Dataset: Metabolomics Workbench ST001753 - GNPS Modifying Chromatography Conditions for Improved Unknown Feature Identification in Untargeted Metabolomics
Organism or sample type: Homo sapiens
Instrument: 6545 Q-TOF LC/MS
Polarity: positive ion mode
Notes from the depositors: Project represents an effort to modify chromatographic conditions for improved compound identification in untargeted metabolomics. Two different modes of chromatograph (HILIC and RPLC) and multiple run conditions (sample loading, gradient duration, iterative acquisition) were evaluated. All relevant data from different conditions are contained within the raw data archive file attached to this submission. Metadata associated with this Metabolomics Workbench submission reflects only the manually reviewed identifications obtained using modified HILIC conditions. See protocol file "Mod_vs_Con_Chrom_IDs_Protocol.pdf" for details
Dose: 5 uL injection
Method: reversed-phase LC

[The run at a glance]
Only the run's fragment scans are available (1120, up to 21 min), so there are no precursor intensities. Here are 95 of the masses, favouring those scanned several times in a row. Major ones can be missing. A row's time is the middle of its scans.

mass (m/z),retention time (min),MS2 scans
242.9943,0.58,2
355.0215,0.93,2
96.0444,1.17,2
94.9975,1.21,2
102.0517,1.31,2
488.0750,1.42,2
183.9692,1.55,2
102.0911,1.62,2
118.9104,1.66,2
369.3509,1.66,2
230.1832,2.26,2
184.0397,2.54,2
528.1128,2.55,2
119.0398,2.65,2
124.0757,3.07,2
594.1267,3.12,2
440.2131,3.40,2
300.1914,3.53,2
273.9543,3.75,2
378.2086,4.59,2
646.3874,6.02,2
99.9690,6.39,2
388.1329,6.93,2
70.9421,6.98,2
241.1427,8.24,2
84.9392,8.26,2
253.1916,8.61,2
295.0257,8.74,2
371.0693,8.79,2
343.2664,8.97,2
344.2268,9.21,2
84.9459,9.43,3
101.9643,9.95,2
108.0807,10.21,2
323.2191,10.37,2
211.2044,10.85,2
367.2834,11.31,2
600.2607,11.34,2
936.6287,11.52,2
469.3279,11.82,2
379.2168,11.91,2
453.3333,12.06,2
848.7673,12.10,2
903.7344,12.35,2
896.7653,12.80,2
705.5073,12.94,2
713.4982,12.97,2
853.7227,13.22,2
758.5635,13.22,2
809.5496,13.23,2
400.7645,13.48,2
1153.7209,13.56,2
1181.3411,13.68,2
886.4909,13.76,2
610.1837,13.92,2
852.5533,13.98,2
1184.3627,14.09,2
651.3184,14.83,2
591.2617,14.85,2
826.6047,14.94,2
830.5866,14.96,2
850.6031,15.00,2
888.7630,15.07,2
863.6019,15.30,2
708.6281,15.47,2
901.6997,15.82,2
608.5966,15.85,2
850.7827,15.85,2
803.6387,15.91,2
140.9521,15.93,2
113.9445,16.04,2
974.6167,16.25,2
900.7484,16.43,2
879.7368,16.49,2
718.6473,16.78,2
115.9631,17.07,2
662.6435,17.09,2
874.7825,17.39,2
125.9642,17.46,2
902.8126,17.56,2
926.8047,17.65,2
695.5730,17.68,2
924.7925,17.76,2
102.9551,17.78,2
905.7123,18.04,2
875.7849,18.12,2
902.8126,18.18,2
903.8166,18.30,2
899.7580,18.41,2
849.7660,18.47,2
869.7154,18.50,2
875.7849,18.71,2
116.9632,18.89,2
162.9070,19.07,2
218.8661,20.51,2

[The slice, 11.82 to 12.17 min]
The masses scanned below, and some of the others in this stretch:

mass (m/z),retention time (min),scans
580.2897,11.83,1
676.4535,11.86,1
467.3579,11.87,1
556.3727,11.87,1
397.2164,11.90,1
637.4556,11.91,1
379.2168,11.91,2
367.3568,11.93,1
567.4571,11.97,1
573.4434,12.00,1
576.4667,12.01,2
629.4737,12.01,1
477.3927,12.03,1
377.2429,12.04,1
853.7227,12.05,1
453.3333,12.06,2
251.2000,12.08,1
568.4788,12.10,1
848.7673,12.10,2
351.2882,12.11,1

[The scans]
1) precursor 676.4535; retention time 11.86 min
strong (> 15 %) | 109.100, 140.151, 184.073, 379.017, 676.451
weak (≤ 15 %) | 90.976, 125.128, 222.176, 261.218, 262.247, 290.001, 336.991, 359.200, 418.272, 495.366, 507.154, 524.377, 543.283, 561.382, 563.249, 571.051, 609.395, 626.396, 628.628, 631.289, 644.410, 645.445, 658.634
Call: Best ion formula, uncertain: C35H67NO9P+.

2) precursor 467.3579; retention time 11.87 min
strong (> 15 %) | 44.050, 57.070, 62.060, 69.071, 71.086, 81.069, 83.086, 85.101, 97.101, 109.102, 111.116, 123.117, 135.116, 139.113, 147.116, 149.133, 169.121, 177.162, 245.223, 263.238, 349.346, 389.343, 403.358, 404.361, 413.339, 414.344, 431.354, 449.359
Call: Small ions: 149.133 C11H17+, 147.116 C11H15+, 123.117 C9H15+, 111.116 C8H15+, 109.102 C8H13+, 97.101 C7H13+, 85.101 C6H13+, 83.086 C6H11+, 81.069 C6H9+, 71.086 C5H11+, 62.060 C2H8NO+, 57.070 C4H9+, 44.050 C2H6N+. No confident formula. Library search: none.

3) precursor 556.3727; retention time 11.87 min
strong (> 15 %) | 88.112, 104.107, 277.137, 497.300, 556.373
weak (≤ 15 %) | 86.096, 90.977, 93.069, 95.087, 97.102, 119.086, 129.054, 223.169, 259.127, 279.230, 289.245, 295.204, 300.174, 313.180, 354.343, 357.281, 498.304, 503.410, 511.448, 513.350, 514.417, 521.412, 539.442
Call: Likely the lipid LPC O-20:2 (C28H56NO6P, [M+Na]+).
Fragment ions: 86.096 = C5H12N+ | 88.112 = C5H14N+ | 97.102 = C7H13+ | 104.107 = C5H14NO+ | 119.086 = C9H11+ | 129.054 = C6H9O3+ | 223.169 = C14H23O2+ | 497.300 = C25H47NaO6P+ (C3H9N lost) | 556.373 = precursor

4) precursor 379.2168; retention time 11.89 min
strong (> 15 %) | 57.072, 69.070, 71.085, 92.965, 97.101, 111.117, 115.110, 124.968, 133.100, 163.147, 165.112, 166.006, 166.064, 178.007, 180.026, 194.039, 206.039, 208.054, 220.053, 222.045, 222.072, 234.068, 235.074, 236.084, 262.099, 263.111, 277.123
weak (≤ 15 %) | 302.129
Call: Small ions: 163.147 C12H19+, 111.117 C8H15+, 97.101 C7H13+, 71.085 C5H11+, 69.070 C5H9+. No confident formula. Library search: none.

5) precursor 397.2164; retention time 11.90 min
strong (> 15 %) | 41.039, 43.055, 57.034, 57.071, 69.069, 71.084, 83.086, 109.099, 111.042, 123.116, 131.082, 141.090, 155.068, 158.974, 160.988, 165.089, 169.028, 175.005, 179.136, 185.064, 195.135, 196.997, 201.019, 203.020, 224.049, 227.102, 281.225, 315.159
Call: Small ions: 123.116 C9H15+, 83.086 C6H11+, 69.069 C5H9+, 57.071 C4H9+, 57.034 C3H5O+, 43.055 C3H7+, 41.039 C3H5+. No confident formula. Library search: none.

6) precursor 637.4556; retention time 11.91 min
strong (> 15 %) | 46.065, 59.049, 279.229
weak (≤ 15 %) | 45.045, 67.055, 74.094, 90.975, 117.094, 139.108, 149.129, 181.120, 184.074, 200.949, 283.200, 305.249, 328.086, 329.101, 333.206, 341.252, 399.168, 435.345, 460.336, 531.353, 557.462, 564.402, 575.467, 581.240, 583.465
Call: Small ions: 67.055 C5H7+, 59.049 C3H7O+, 46.065 C2H8N+. No confident formula. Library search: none.

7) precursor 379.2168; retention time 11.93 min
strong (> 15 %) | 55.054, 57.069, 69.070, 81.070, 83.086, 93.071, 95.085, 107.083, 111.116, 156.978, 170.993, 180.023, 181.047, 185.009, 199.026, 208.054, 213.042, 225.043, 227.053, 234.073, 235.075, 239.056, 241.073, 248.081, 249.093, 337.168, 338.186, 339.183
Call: Neutral losses: C3H6 to 337.168. Small ions: 111.116 C8H15+, 93.071 C7H9+, 83.086 C6H11+, 81.070 C6H9+, 69.070 C5H9+, 57.069 C4H9+, 55.054 C4H7+. No confident formula. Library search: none.

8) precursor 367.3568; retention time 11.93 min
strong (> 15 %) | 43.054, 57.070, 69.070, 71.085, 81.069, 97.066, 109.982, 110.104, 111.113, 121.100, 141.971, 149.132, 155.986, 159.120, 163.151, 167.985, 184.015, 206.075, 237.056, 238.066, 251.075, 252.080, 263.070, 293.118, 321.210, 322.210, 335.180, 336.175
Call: Best ion formula, uncertain: C24H47O2+. Much of the strong signal is not assigned to this ion.

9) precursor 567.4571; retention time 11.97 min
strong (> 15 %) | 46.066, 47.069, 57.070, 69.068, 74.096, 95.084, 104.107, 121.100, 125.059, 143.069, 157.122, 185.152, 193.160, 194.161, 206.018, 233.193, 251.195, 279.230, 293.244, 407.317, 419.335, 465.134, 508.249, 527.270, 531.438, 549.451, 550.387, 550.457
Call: Small ions: 104.107 C5H14NO+, 74.096 C4H12N+, 57.070 C4H9+, 46.066 C2H8N+. No confident formula. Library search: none.

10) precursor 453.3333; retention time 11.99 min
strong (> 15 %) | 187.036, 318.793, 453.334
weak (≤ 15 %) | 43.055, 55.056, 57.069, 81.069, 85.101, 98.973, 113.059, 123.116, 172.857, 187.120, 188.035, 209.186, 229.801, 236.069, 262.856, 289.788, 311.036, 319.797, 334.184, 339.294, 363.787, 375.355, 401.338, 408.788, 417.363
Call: Likely formula C28H46O3 ([M+Na]+, ion C28H46NaO3+). This ion alone may not settle the call.
Fragment ions: 43.055 = C3H7+ | 187.036 = C9H8NaO3+ | 453.334 = precursor

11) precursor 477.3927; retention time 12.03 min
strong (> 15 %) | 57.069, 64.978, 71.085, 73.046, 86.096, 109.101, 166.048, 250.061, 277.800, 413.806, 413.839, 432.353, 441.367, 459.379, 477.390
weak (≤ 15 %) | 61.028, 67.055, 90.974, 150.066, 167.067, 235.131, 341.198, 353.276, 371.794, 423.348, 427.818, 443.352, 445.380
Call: Neutral losses: H2O to 459.379. Small ions: 109.101 C8H13+, 86.096 C5H12N+, 71.085 C5H11+, 67.055 C5H7+, 61.028 C2H5O2+, 57.069 C4H9+. No confident formula. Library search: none.

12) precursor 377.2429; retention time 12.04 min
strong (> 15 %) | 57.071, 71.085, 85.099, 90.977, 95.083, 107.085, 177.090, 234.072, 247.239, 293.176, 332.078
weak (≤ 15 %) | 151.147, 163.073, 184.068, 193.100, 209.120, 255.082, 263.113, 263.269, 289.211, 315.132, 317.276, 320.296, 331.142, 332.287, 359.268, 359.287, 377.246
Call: Small ions: 151.147 C11H19+, 107.085 C8H11+, 71.085 C5H11+, 57.071 C4H9+. No confident formula. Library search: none.

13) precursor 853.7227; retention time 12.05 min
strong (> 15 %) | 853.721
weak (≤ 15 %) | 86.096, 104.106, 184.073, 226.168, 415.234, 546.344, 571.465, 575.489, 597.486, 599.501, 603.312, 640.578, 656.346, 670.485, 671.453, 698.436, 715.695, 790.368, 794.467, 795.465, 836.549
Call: Small ions: 104.106 C5H14NO+, 86.096 C5H12N+. No confident formula. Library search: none.

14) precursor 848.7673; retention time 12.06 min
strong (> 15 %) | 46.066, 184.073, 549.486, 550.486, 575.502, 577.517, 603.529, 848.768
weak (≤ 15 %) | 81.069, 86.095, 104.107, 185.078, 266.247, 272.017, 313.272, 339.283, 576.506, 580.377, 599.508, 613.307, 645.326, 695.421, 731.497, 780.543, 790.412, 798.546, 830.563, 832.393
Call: Precursor ion composition C53H102NO6+; no structure assigned.
Fragment ions: 46.066 = C2H8N+ | 81.069 = C6H9+ | 104.107 = C5H14NO+ | 266.247 = C17H32NO+ | 313.272 = C19H37O3+ | 549.486 = C35H65O4+ | 575.502 = C37H67O4+ | 577.517 = C37H69O4+ | 848.768 = precursor

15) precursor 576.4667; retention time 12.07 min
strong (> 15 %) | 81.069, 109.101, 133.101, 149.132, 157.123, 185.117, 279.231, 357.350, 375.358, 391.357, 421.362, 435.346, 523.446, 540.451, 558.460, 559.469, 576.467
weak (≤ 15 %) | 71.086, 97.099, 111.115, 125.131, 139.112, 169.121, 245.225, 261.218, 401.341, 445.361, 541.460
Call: Small ions: 157.123 C9H17O2+, 139.112 C9H15O+, 133.101 C10H13+, 125.131 C9H17+, 109.101 C8H13+, 71.086 C5H11+. No confident formula. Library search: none.

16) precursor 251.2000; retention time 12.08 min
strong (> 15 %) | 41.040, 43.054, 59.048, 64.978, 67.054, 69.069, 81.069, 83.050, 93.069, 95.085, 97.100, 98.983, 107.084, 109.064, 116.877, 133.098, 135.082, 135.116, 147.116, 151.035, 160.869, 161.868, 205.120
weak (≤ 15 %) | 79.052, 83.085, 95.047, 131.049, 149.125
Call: Ion formula C16H27O2+; adduct and structure open.
Fragment ions: 41.040 = C3H5+ | 43.054 = C3H7+ | 59.048 = C3H7O+ | 67.054 = C5H7+ | 69.069 = C5H9+ | 81.069 = C6H9+ | 83.050 = C5H7O+ | 83.085 = C6H11+ | 93.069 = C7H9+ | 95.085 = C7H11+ | 97.100 = C7H13+ | 109.064 = C7H9O+ | 135.116 = C10H15+ | 147.116 = C11H15+

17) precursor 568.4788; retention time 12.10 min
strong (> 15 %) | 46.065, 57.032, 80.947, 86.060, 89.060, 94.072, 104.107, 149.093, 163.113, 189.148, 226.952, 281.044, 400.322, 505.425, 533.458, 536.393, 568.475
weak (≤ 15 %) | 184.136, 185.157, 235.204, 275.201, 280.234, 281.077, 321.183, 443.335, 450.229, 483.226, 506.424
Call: Small ions: 104.107 C5H14NO+, 89.060 C4H9O2+, 86.060 C4H8NO+, 57.032 C3H5O+, 46.065 C2H8N+. No confident formula. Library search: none.

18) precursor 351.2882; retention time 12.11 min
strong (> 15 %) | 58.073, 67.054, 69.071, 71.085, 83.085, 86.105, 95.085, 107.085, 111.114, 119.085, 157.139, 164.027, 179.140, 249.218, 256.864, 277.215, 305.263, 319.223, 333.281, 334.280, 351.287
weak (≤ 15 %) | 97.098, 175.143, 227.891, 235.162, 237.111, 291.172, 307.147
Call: Best ion formula, uncertain: C22H39O3+.

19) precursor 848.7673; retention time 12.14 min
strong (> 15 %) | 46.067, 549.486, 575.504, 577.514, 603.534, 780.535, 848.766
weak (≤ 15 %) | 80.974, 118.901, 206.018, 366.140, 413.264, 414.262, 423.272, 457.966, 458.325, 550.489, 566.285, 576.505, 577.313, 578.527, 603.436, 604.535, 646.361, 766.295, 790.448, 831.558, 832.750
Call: Best ion formula, uncertain: C53H102NO6+. A better scan would help confirm this.

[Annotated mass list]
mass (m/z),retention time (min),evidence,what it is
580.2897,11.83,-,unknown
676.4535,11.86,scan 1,tentatively C35H67NO9P+
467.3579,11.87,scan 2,unknown
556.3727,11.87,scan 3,"likely LPC O-20:2, C28H56NO6P [M+Na]+"
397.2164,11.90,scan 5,unknown
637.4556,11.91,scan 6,unknown
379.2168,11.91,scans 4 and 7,unknown
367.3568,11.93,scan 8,tentatively C24H47O2+ (the spectrum may be mixed)
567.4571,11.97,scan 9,unknown
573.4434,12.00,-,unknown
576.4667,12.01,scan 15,unknown
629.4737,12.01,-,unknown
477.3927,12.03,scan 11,unknown
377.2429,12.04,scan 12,unknown
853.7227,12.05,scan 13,unknown
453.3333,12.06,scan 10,probably C28H46O3 [M+Na]+
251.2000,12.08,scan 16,C16H27O2+
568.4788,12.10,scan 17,unknown
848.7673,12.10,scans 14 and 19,C53H102NO6+
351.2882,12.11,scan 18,tentatively C22H39O3+